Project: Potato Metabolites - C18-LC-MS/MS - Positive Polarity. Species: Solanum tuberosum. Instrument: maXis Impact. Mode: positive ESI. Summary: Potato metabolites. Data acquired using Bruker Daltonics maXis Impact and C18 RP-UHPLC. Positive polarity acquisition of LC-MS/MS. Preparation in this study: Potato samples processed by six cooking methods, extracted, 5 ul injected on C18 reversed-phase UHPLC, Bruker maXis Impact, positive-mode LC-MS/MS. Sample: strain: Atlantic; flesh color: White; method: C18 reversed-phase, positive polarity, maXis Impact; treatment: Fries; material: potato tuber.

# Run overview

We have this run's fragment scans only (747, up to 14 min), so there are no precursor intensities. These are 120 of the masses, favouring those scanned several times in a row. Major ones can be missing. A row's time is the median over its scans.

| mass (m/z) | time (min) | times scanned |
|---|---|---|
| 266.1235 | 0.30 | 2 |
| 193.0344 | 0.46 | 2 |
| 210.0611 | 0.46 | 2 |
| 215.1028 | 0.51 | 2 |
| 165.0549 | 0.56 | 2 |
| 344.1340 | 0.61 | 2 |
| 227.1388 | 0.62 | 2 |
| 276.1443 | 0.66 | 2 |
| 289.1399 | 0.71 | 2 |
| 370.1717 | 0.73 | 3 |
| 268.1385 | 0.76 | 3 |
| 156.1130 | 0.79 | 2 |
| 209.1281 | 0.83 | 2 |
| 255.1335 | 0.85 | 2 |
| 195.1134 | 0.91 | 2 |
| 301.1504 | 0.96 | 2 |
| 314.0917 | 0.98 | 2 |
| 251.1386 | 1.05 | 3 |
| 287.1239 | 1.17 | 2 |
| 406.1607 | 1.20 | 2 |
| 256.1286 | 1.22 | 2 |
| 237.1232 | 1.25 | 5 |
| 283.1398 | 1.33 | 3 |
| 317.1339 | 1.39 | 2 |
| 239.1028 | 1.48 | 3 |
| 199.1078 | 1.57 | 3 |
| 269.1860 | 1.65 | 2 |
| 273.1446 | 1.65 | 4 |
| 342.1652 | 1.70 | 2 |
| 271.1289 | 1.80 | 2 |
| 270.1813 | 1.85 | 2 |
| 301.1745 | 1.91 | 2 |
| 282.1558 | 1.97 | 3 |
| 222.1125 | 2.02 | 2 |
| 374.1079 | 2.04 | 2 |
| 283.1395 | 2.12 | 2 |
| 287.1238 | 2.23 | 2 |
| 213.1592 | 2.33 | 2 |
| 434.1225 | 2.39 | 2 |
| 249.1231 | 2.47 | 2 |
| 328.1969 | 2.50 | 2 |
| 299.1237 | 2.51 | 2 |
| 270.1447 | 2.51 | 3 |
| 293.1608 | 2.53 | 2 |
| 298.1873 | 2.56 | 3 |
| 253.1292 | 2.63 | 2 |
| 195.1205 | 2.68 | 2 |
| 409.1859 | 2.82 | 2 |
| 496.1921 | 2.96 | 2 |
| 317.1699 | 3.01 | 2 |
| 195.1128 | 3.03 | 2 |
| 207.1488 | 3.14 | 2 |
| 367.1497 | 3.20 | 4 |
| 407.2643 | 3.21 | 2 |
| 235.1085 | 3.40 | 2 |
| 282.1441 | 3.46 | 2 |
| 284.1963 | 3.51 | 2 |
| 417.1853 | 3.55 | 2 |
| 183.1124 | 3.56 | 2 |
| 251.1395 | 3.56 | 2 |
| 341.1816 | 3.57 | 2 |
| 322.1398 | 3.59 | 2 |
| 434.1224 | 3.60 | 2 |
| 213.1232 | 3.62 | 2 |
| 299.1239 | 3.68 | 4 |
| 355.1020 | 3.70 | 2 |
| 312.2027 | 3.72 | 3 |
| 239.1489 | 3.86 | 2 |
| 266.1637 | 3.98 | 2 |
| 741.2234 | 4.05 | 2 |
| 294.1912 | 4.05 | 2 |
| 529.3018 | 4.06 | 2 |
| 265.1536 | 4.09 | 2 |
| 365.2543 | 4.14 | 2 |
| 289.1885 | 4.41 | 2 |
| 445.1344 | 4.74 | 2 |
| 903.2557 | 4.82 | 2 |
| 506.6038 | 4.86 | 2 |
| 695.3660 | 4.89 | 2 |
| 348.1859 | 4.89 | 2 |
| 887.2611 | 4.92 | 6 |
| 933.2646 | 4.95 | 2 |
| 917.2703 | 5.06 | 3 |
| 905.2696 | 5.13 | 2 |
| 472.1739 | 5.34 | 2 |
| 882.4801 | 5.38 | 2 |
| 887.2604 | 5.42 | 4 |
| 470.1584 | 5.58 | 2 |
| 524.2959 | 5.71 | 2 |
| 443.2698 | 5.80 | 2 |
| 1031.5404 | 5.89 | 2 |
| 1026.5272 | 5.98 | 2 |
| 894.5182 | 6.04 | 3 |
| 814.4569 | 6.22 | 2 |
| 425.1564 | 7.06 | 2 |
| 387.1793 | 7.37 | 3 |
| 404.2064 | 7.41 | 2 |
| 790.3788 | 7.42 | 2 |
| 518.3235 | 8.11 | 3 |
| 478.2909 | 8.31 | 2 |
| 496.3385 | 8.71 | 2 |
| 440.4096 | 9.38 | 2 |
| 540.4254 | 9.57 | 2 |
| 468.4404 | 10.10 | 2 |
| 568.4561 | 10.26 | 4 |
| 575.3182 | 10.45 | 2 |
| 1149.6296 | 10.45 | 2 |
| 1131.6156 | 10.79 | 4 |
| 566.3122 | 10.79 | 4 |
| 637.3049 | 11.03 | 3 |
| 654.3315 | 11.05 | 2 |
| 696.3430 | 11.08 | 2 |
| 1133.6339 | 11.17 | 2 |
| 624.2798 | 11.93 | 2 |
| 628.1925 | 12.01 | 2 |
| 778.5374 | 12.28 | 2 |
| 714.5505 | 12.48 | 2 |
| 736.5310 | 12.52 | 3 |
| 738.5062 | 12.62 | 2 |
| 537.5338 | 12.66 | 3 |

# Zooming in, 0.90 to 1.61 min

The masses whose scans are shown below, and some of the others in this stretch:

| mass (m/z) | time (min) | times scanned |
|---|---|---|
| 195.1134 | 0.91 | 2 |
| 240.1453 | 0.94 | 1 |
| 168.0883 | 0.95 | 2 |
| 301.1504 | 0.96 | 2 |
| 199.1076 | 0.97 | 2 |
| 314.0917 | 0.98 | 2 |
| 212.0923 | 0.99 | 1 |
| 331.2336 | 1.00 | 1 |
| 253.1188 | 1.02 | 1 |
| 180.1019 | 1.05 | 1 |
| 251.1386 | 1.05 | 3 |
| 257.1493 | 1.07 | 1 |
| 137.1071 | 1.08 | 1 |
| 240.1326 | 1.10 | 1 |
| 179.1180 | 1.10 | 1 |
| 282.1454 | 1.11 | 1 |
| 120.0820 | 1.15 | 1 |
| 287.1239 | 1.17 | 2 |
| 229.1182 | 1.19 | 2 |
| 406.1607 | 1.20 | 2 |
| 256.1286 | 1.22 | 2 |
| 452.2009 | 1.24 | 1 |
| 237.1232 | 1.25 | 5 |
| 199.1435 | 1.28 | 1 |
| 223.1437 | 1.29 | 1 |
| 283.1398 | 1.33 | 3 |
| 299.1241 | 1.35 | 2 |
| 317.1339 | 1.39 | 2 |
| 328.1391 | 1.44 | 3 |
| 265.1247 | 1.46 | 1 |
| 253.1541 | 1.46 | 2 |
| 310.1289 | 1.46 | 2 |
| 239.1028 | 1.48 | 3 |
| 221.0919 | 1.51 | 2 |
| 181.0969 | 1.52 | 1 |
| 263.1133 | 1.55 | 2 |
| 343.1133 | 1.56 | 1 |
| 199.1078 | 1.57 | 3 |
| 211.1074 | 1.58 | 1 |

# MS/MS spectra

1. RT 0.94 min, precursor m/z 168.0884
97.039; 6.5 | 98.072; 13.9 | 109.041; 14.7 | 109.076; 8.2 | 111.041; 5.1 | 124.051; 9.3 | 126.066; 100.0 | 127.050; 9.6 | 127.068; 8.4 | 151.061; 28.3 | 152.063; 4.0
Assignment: Ion C6H10N5O+, likely [M+H]+ of C6H9N5O; structure open. Estimated probability 1.00. Class: Diazines.
Annotated peaks:
97.039: C4H5N2O+
98.072: C4H8N3+
109.041: C5H5N2O+
124.051: C5H6N3O+
126.066: C5H8N3O+
151.061: C6H7N4O+

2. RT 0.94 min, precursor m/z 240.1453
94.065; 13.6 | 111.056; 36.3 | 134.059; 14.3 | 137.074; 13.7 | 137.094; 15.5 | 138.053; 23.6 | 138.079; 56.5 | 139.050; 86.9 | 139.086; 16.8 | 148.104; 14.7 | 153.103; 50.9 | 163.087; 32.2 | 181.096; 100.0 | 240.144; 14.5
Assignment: Tentative composition C10H18N5O2+. This spectrum alone may not be enough to confirm it. Estimated probability 0.66.
Annotated peaks:
94.065: C6H8N+
111.056: C5H7N2O+
134.059: C8H8NO+
137.094: C7H11N3+•
138.053: C5H6N4O+•
139.050: C6H7N2O2+
139.086: C7H11N2O+
153.103: C8H13N2O+
163.087: C9H11N2O+
181.096: C9H13N2O2+
240.144: C10H18N5O2+ (precursor)

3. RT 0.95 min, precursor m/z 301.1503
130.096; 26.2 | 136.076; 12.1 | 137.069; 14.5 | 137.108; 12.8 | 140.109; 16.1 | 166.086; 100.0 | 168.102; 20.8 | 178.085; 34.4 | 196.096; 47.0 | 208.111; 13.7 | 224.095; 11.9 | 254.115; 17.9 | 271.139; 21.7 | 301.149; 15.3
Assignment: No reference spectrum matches. Tentative formulas, best first: C12H21N4O5+, score 0.15. Precursor loses CH2O to 271.139. Low-mass fragments fit 137.108 C8H13N2+, 136.076 C8H10NO+.

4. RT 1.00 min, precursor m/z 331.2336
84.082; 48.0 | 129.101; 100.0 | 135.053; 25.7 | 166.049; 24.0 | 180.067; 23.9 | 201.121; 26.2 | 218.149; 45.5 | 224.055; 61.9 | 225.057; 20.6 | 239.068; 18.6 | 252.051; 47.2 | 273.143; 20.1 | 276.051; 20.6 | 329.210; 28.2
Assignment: Ion formula C15H31N4O4+; adduct and structure open. A better scan would help confirm this. Some main peaks are unassigned, so the spectrum may be mixed.

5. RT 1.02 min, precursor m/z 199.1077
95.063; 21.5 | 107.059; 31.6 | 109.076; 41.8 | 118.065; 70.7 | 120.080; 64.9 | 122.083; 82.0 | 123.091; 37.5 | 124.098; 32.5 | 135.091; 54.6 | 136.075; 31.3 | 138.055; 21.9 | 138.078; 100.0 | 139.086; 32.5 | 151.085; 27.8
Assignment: Ion C9H15N2O3+, likely [M+H]+ of C9H14N2O3; structure open. Estimated probability 0.95.
Annotated peaks:
107.059: C6H7N2+
109.076: C6H9N2+
118.065: C8H8N+
120.080: C8H10N+
122.083: C7H10N2+•
123.091: C7H11N2+
135.091: C8H11N2+
136.075: C8H10NO+
138.055: C7H8NO2+
138.078: C7H10N2O+•
139.086: C7H11N2O+

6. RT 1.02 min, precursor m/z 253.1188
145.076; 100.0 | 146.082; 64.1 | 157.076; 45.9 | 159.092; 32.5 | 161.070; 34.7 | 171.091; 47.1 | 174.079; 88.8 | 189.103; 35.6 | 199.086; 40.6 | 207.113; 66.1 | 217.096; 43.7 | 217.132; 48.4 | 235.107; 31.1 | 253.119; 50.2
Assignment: Ion C12H17N2O4+, likely [M+H]+ of C12H16N2O4; structure open. A better scan would help confirm this. Estimated probability 0.77.
Candidates for C12H16N2O4 [M+H]+, with the chance of each:
1-(6-methyl-1H-benzimidazol-2-yl)butane-1,2,3,4-tetrol, Cc1ccc2nc(C(O)C(O)C(O)CO)[nH]c2c1, p=0.10
3-ethyl-2,5-pyrazinedipropanoic acid, CCc1nc(CCC(=O)O)cnc1CCC(=O)O, p=0.04
something else, p=0.86
Annotated peaks:
145.076: C9H9N2+
146.082: C6H12NO3+
157.076: C10H9N2+
159.092: C10H11N2+
161.070: C9H9N2O+
171.091: C11H11N2+
174.079: C10H10N2O+•
189.103: C11H13N2O+
199.086: C12H11N2O+
207.113: C11H15N2O2+
217.096: C12H13N2O2+
235.107: C12H15N2O3+
253.119: C12H17N2O4+ (precursor)

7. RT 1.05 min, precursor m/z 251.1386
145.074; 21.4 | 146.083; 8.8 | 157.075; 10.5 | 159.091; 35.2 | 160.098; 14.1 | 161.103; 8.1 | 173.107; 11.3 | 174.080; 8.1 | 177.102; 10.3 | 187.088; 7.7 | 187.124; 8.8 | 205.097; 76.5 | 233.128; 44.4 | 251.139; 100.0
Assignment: Ion C13H19N2O3+, likely [M+H]+ of C13H18N2O3; structure open. Estimated probability 0.74.
Annotated peaks:
146.083: C9H10N2+•
157.075: C10H9N2+
159.091: C10H11N2+
160.098: C7H14NO3+
173.107: C11H13N2+
177.102: C10H13N2O+
187.124: C12H15N2+
205.097: C11H13N2O2+
233.128: C13H17N2O2+
251.139: C13H19N2O3+ (precursor)

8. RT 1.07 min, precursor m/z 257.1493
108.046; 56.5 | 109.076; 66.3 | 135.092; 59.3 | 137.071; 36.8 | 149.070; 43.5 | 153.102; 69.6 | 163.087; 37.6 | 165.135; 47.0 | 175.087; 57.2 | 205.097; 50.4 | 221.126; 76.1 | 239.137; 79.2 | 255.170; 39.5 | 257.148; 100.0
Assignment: Tentative composition C12H21N2O4+. Estimated probability 0.63.
Annotated peaks:
109.076: C6H9N2+
135.092: C8H11N2+
137.071: C7H9N2O+
153.102: C8H13N2O+
163.087: C9H11N2O+
175.087: C10H11N2O+
205.097: C11H13N2O2+
257.148: C12H21N2O4+ (precursor)

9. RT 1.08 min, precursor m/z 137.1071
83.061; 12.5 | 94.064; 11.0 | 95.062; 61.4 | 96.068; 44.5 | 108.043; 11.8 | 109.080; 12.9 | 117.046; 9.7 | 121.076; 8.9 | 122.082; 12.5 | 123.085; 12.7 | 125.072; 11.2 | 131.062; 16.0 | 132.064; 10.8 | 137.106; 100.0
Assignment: Ion C8H13N2+, likely [M+H]+ of C8H12N2; structure open.

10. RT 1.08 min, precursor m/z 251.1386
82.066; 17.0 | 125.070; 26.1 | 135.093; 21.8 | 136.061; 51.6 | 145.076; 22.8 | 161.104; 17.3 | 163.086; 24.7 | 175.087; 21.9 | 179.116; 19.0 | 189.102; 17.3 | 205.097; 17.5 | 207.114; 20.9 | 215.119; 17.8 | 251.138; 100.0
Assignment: Ion C13H19N2O3+, likely [M+H]+ of C13H18N2O3; structure open. A better scan would help confirm this. Estimated probability 0.76.
Annotated peaks:
82.066: C5H8N+
125.070: C6H9N2O+
145.076: C9H9N2+
163.086: C9H11N2O+
175.087: C10H11N2O+
189.102: C11H13N2O+
205.097: C11H13N2O2+
207.114: C11H15N2O2+
215.119: C13H15N2O+
251.138: C13H19N2O3+ (precursor)

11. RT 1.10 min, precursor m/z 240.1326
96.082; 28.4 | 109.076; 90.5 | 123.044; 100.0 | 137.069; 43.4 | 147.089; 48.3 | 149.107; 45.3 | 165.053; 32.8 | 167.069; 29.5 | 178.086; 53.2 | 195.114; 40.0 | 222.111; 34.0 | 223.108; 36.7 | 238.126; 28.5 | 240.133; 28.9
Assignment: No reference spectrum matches. Tentative formulas, best first: C11H18N3O3+, score 0.60. Top candidate: [M+H]+ of C11H17N3O3. If C11H18N3O3+: assigned product ions: 223.108 C11H15N2O3+, 195.114 C10H15N2O2+, 178.086 C10H12NO2+, 149.107 C9H13N2+, 123.044 C7H7O2+, 109.076 C6H9N2+.

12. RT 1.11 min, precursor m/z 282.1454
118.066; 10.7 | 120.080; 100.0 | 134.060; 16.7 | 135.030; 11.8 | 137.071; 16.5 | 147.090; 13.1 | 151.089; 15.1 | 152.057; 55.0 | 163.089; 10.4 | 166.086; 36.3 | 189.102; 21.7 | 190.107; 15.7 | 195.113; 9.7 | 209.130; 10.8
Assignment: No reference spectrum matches. Tentative formulas, best first: C13H20N3O4+, score 0.31. Low-mass fragments fit 118.066 C8H8N+.

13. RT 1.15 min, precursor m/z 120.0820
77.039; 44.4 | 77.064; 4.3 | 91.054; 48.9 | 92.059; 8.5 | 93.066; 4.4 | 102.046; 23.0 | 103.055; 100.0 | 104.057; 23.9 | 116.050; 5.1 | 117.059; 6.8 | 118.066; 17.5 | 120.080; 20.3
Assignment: Comes out with scan 9, and together they fit one molecule, C8H12N2, as [M+H]+ there and [M+H-NH3]+ here. Going by this scan only: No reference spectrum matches. Formula: undetermined. Precursor loses NH3 to 103.055. Low-mass fragments fit 118.066 C8H8N+, 103.055 C8H7+, 91.054 C7H7+, 77.039 C6H5+. Often a marker: 91.054 (benzyl or tropylium); isomers are possible.

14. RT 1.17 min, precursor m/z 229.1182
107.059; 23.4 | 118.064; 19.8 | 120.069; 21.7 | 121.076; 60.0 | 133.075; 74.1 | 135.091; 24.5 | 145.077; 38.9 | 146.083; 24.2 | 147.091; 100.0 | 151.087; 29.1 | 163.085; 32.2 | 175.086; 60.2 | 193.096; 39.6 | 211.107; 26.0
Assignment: Ion C10H17N2O4+, likely [M+H]+ of C10H16N2O4; structure open. Estimated probability 1.00. Class: Diazines.
Annotated peaks:
118.064: C8H8N+
120.069: C7H8N2+•
121.076: C7H9N2+
133.075: C8H9N2+
135.091: C8H11N2+
145.077: C9H9N2+
146.083: C9H10N2+•
147.091: C9H11N2+
151.087: C8H11N2O+
175.086: C10H11N2O+
193.096: C10H13N2O2+
211.107: C10H15N2O3+

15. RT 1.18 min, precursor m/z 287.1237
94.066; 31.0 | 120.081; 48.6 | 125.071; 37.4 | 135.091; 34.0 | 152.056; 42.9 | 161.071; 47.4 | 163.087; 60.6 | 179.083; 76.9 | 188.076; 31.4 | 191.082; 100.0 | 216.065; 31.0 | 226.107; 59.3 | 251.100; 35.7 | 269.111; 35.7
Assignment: Ion C12H19N2O6+, likely [M+H]+ of C12H18N2O6; structure open. Estimated probability 0.70.
Annotated peaks:
94.066: C6H8N+
120.081: C8H10N+
125.071: C6H9N2O+
135.091: C8H11N2+
152.056: C4H10NO5+
161.071: C9H9N2O+
163.087: C9H11N2O+
179.083: C9H11N2O2+
191.082: C10H11N2O2+
216.065: C12H10NO3+
226.107: C11H16NO4+
269.111: C12H17N2O5+

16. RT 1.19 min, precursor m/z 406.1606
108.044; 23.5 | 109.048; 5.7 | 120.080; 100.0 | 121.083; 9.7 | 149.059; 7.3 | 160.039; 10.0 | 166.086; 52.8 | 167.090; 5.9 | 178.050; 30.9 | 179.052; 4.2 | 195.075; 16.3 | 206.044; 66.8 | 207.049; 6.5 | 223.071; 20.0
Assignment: Ion C19H24N3O7+, likely [M+H]+ of C19H23N3O7; structure open. Estimated probability 0.86.
Annotated peaks:
108.044: C6H6NO+
120.080: C8H10N+
149.059: C9H9O2+
160.039: C9H6NO2+
166.086: C9H12NO2+
178.050: C9H8NO3+
206.044: C10H8NO4+
223.071: C10H11N2O4+

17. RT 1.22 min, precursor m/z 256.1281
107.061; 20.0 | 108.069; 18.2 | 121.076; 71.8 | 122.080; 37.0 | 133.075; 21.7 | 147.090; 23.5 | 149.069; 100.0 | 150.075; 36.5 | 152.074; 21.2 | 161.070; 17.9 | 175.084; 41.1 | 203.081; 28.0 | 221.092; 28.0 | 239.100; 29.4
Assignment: Tentative composition C11H18N3O4+. Estimated probability 0.60.
Annotated peaks:
107.061: C6H7N2+
108.069: C6H8N2+•
121.076: C7H9N2+
133.075: C8H9N2+
161.070: C9H9N2O+
203.081: C11H11N2O2+
221.092: C11H13N2O3+

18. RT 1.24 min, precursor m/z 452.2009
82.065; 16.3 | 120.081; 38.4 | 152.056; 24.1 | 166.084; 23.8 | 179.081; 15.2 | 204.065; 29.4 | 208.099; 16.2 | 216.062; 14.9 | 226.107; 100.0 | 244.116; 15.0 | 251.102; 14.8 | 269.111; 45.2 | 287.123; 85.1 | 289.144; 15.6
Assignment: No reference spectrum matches. Formula: undetermined. Low-mass fragments fit 120.081 C8H10N+, 82.065 C5H8N+. Often a marker: 120.081 (phenylalanine immonium); isomers are possible.

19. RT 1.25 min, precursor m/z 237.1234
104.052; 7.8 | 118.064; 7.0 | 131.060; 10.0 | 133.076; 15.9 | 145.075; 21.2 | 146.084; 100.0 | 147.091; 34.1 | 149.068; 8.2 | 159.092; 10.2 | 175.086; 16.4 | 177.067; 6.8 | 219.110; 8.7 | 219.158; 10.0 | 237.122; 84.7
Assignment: Ion C12H17N2O3+, likely [M+H]+ of C12H16N2O3; structure open. Estimated probability 0.78.
Annotated peaks:
118.064: C8H8N+
131.060: C8H7N2+
133.076: C8H9N2+
146.084: C9H10N2+•
147.091: C9H11N2+
159.092: C10H11N2+
175.086: C10H11N2O+
177.067: C9H9N2O2+
237.122: C12H17N2O3+ (precursor)

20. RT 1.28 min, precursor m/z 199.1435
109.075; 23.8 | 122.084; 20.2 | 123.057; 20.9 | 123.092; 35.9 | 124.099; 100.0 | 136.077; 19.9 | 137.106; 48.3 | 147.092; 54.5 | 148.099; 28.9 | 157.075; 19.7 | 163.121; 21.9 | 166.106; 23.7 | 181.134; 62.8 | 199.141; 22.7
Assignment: Ion C10H19N2O2+, likely [M+H]+ of C10H18N2O2; structure open. Estimated probability 0.92.
Annotated peaks:
109.075: C6H9N2+
122.084: C7H10N2+•
123.092: C7H11N2+
136.077: C8H10NO+
137.106: C8H13N2+
147.092: C9H11N2+
148.099: C9H12N2+•
181.134: C10H17N2O+

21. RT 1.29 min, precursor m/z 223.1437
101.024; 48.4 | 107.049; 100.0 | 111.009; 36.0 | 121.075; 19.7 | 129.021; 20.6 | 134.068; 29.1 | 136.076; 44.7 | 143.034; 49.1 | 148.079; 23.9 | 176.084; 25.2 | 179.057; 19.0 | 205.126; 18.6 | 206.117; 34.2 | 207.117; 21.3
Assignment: Tentative composition C12H19N2O2+. Some main peaks are unassigned, so the spectrum may be mixed.

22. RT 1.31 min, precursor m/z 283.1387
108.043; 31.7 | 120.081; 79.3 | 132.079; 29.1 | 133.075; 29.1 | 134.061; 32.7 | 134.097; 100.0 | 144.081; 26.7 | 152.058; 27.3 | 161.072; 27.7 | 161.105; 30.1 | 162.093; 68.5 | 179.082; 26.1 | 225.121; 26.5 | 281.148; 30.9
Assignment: Ion C12H19N4O4+, likely [M+H]+ of C12H18N4O4; structure open. Estimated probability 0.86. Class: Carboxylic acids and derivatives. A better scan would help confirm this.
Annotated peaks:
120.081: C8H10N+
134.061: C8H8NO+
134.097: C9H12N+
144.081: C10H10N+
152.058: C7H8N2O2+•
161.072: C9H9N2O+
179.082: C9H11N2O2+

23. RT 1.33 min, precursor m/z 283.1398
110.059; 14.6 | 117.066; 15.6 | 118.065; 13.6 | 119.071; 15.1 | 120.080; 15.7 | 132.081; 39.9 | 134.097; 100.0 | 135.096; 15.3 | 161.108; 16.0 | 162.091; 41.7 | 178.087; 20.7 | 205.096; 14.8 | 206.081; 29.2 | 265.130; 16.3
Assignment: Ion C12H19N4O4+, likely [M+H]+ of C12H18N4O4; structure open. Estimated probability 0.91. Class: Carboxylic acids and derivatives.
Annotated peaks:
110.059: C6H8NO+
117.066: C4H9N2O2+
118.065: C8H8N+
119.071: C5H11O3+
120.080: C8H10N+
132.081: C9H10N+
134.097: C9H12N+
161.108: C10H13N2+
162.091: C10H12NO+
178.087: C10H12NO2+
205.096: C11H13N2O2+
206.081: C11H12NO3+
265.130: C12H17N4O3+

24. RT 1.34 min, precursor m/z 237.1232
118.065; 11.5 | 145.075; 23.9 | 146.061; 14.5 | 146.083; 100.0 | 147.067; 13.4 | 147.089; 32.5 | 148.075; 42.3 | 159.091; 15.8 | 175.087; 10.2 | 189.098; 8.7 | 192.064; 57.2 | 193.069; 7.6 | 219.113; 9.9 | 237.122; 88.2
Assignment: Ion C12H17N2O3+, likely [M+H]+ of C12H16N2O3; structure open. Estimated probability 0.75.
Annotated peaks:
118.065: C8H8N+
145.075: C9H9N2+
146.061: C9H8NO+
146.083: C9H10N2+•
147.067: C9H9NO+•
148.075: C9H10NO+
159.091: C10H11N2+
175.087: C10H11N2O+
192.064: C10H10NO3+
219.113: C12H15N2O2+
237.122: C12H17N2O3+ (precursor)

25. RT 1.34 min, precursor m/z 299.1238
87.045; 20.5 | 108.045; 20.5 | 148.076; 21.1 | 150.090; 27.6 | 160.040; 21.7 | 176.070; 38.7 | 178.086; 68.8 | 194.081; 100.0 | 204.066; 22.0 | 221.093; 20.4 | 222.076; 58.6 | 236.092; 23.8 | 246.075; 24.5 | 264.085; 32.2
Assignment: Tentative composition C13H19N2O6+. Estimated probability 0.81.
Annotated peaks:
87.045: C4H7O2+
108.045: C6H6NO+
148.076: C9H10NO+
160.040: C9H6NO2+
176.070: C10H10NO2+
178.086: C10H12NO2+
194.081: C10H12NO3+
204.066: C11H10NO3+
221.093: C11H13N2O3+
222.076: C11H12NO4+
236.092: C12H14NO4+
246.075: C13H12NO4+
264.085: C13H14NO5+

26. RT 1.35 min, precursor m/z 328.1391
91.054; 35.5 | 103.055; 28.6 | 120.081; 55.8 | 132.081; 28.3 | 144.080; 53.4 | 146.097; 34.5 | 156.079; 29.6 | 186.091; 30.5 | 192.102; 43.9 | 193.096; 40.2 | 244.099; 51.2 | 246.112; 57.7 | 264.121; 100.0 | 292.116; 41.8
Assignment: [M+H]+ of C15H21NO7; probably O=CC(NC(Cc1ccccc1)C(=O)O)C(O)C(O)C(O)CO or a near isomer. Estimated probability 0.80. Class: Carboxylic acids and derivatives.
Candidates for C15H21NO7 [M+H]+, with the chance of each:
O=CC(NC(Cc1ccccc1)C(=O)O)C(O)C(O)C(O)CO, p=0.50
O=C(NC(CO)Cc1ccccc1)C1OC(O)(CO)C(O)C1O, p=0.05
something else, p=0.45
Annotated peaks:
91.054: C7H7+
103.055: C8H7+
120.081: C8H10N+
132.081: C9H10N+
144.080: C10H10N+
146.097: C10H12N+
186.091: C12H12NO+
192.102: C11H14NO2+
246.112: C14H16NO3+

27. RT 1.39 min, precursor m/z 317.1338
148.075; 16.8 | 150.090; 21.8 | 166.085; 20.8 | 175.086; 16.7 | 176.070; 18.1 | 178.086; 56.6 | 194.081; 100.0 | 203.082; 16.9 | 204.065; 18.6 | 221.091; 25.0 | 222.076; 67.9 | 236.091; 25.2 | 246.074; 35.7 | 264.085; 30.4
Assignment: Tentative composition C13H21N2O7+. Estimated probability 0.61.
Annotated peaks:
148.075: C9H10NO+
150.090: C9H12NO+
175.086: C10H11N2O+
176.070: C10H10NO2+
178.086: C10H12NO2+
194.081: C10H12NO3+
203.082: C11H11N2O2+
204.065: C11H10NO3+
221.091: C11H13N2O3+
222.076: C11H12NO4+
236.091: C12H14NO4+
246.074: C13H12NO4+
264.085: C13H14NO5+

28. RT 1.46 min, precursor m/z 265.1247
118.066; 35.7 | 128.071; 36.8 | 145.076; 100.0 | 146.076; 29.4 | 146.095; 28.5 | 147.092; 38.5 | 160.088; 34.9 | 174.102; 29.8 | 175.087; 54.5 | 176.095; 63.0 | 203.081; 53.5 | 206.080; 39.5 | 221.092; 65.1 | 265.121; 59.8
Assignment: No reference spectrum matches. Formula: undetermined.

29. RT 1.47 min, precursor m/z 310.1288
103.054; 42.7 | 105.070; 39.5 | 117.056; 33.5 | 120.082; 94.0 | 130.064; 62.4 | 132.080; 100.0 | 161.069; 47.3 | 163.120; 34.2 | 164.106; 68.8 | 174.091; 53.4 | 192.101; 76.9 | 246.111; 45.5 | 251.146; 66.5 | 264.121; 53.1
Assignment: Tentative composition C15H20NO6+. Estimated probability 0.85.
Annotated peaks:
103.054: C8H7+
105.070: C8H9+
117.056: C8H7N+•
120.082: C8H10N+
130.064: C9H8N+
132.080: C9H10N+
164.106: C10H14NO+
174.091: C11H12NO+
192.101: C11H14NO2+
246.111: C14H16NO3+
264.121: C14H18NO4+

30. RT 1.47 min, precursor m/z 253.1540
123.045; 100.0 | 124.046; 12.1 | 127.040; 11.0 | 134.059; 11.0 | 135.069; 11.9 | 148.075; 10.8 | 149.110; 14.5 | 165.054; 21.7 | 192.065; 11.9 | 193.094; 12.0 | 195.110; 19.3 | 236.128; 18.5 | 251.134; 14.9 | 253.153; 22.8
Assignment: Tentative composition C13H21N2O3+. Estimated probability 0.63.
Candidates for C13H20N2O3 [M+H]+, with the chance of each:
N-(4-aminobutyl)-3-(3,4-dihydroxyphenyl)propanimidic acid, NCCCCNC(=O)CCc1ccc(O)c(O)c1, p=0.14
something else, p=0.86
Annotated peaks:
123.045: C7H7O2+
127.040: C9H5N+•
134.059: C8H8NO+
135.069: C8H9NO+•
148.075: C9H10NO+
165.054: C9H9O3+
236.128: C13H18NO3+
253.153: C13H21N2O3+ (precursor)

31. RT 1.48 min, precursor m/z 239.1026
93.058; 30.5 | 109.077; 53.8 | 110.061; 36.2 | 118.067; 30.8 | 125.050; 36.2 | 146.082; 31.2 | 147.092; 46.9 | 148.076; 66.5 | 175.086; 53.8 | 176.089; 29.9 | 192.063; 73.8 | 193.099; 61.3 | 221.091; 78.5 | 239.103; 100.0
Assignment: Ion C11H15N2O4+, likely [M+H]+ of C11H14N2O4; structure open. Estimated probability 0.83.
Annotated peaks:
93.058: C6H7N+•
109.077: C6H9N2+
110.061: C6H8NO+
146.082: C6H12NO3+
147.092: C9H11N2+
148.076: C9H10NO+
175.086: C10H11N2O+
221.091: C11H13N2O3+
239.103: C11H15N2O4+ (precursor)

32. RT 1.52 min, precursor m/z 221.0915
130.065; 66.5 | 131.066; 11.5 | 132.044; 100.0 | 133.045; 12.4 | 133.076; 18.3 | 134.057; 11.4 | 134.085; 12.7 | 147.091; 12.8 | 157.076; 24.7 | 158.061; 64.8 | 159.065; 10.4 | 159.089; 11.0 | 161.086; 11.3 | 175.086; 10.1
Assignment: Comes out with scan 31, and together they fit one molecule, C11H14N2O4, as [M+H]+ there and [M+H-H2O]+ here. The ion is then C11H13N2O3+.
Annotated peaks:
130.065: C9H8N+
132.044: C8H6NO+
133.076: C8H9N2+
134.085: C8H10N2+•
147.091: C9H11N2+
157.076: C10H9N2+
158.061: C10H8NO+
175.086: C10H11N2O+

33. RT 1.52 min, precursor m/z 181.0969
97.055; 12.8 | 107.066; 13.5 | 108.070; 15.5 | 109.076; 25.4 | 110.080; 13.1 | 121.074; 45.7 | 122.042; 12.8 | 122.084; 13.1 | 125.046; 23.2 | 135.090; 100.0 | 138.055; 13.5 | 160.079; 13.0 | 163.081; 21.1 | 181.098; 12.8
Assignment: Ion formula C9H13N2O2+; adduct and structure open.

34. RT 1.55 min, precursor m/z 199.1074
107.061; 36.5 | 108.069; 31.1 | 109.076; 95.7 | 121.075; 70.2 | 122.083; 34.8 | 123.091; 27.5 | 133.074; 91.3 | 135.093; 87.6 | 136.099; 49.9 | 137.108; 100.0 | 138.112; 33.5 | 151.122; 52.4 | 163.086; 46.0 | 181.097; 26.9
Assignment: Ion C9H15N2O3+, likely [M+H]+ of C9H14N2O3; structure open. Estimated probability 0.90.
Annotated peaks:
107.061: C6H7N2+
108.069: C6H8N2+•
109.076: C6H9N2+
122.083: C7H10N2+•
123.091: C7H11N2+
135.093: C8H11N2+
136.099: C8H12N2+•
137.108: C8H13N2+
163.086: C9H11N2O+
181.097: C9H13N2O2+

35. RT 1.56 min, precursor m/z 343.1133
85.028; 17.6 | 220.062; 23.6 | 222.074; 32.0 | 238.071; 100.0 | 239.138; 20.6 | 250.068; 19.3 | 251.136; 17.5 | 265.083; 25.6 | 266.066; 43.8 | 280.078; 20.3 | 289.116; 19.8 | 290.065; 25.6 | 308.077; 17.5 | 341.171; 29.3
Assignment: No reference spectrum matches. Formula: undetermined. Precursor loses H2O + NH3 to 308.077. Low-mass fragments fit 85.028 C4H5O2+.

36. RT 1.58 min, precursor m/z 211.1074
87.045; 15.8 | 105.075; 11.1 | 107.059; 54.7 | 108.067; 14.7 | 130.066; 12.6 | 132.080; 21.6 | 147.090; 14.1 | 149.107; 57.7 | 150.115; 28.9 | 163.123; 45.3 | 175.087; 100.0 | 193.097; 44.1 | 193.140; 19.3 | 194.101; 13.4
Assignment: Ion C10H15N2O3+, likely [M+H]+ of C10H14N2O3; structure open. Estimated probability 0.91.
Annotated peaks:
87.045: C4H7O2+
107.059: C6H7N2+
108.067: C6H8N2+•
130.066: C9H8N+
132.080: C9H10N+
149.107: C9H13N2+
150.115: C9H14N2+•
175.087: C10H11N2O+
193.097: C10H13N2O2+

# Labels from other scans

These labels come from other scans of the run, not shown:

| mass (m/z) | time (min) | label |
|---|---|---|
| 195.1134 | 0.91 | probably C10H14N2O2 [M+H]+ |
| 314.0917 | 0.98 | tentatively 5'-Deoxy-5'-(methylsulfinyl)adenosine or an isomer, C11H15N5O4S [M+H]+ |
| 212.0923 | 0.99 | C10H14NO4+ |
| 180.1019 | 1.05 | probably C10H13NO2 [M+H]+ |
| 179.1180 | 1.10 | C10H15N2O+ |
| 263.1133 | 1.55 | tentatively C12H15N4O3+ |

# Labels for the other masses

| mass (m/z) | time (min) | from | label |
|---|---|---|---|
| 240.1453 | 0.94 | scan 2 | tentatively C10H18N5O2+ |
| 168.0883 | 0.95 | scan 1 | probably C6H9N5O [M+H]+ |
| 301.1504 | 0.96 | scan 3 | unknown |
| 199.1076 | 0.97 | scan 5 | probably C9H14N2O3 [M+H]+ |
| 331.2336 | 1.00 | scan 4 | probably C15H31N4O4+ (the spectrum may be mixed) |
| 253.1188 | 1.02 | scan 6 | probably C12H16N2O4 [M+H]+ |
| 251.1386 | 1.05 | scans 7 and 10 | probably C13H18N2O3 [M+H]+ |
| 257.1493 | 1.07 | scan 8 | tentatively C12H21N2O4+ |
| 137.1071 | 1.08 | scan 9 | probably C8H12N2 [M+H]+ |
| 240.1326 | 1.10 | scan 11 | unknown |
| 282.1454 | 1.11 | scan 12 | unknown |
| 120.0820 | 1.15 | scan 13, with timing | probably [M+H-NH3]+ of the molecule that gives 137.1071 (C8H12N2) |
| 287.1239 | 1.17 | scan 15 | probably C12H18N2O6 [M+H]+ |
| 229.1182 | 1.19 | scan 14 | probably C10H16N2O4 [M+H]+ |
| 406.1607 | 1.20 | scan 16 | probably C19H23N3O7 [M+H]+ |
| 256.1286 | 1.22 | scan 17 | tentatively C11H18N3O4+ |
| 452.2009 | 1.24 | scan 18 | unknown |
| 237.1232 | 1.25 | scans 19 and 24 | probably C12H16N2O3 [M+H]+ |
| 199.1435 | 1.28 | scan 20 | probably C10H18N2O2 [M+H]+ |
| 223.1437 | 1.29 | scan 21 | tentatively C12H19N2O2+ (the spectrum may be mixed) |
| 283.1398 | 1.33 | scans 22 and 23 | probably C12H18N4O4 [M+H]+ |
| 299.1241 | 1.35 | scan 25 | tentatively C13H19N2O6+ |
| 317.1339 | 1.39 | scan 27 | tentatively C13H21N2O7+ |
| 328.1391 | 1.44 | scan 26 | likely O=CC(NC(Cc1ccccc1)C(=O)O)C(O)C(O)C(O)CO or an isomer, C15H21NO7 [M+H]+ |
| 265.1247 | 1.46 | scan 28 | unknown |
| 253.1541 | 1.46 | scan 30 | tentatively C13H21N2O3+ |
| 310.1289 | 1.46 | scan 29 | tentatively C15H20NO6+ |
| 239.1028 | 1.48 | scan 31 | probably C11H14N2O4 [M+H]+ |
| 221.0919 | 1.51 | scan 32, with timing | probably [M+H-H2O]+ of the molecule that gives 239.1028 (C11H14N2O4) |
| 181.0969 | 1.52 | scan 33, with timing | probably [M+H-H2O]+ of the molecule that gives 199.1078 (C9H14N2O3) |
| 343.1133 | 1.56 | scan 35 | unknown |
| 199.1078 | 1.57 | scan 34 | probably C9H14N2O3 [M+H]+ |
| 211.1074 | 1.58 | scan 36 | probably C10H14N2O3 [M+H]+ |

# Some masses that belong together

- At 1.08 min, 2 masses probably come from one molecule, C8H12N2: 137.1071 [M+H]+ and 120.0820 [M+H-NH3]+.
- At 1.48 min, 2 masses probably come from one molecule, C11H14N2O4: 239.1028 [M+H]+ and 221.0919 [M+H-H2O]+.
- At 1.57 min, 2 masses probably come from one molecule, C9H14N2O3: 199.1078 [M+H]+ and 181.0969 [M+H-H2O]+.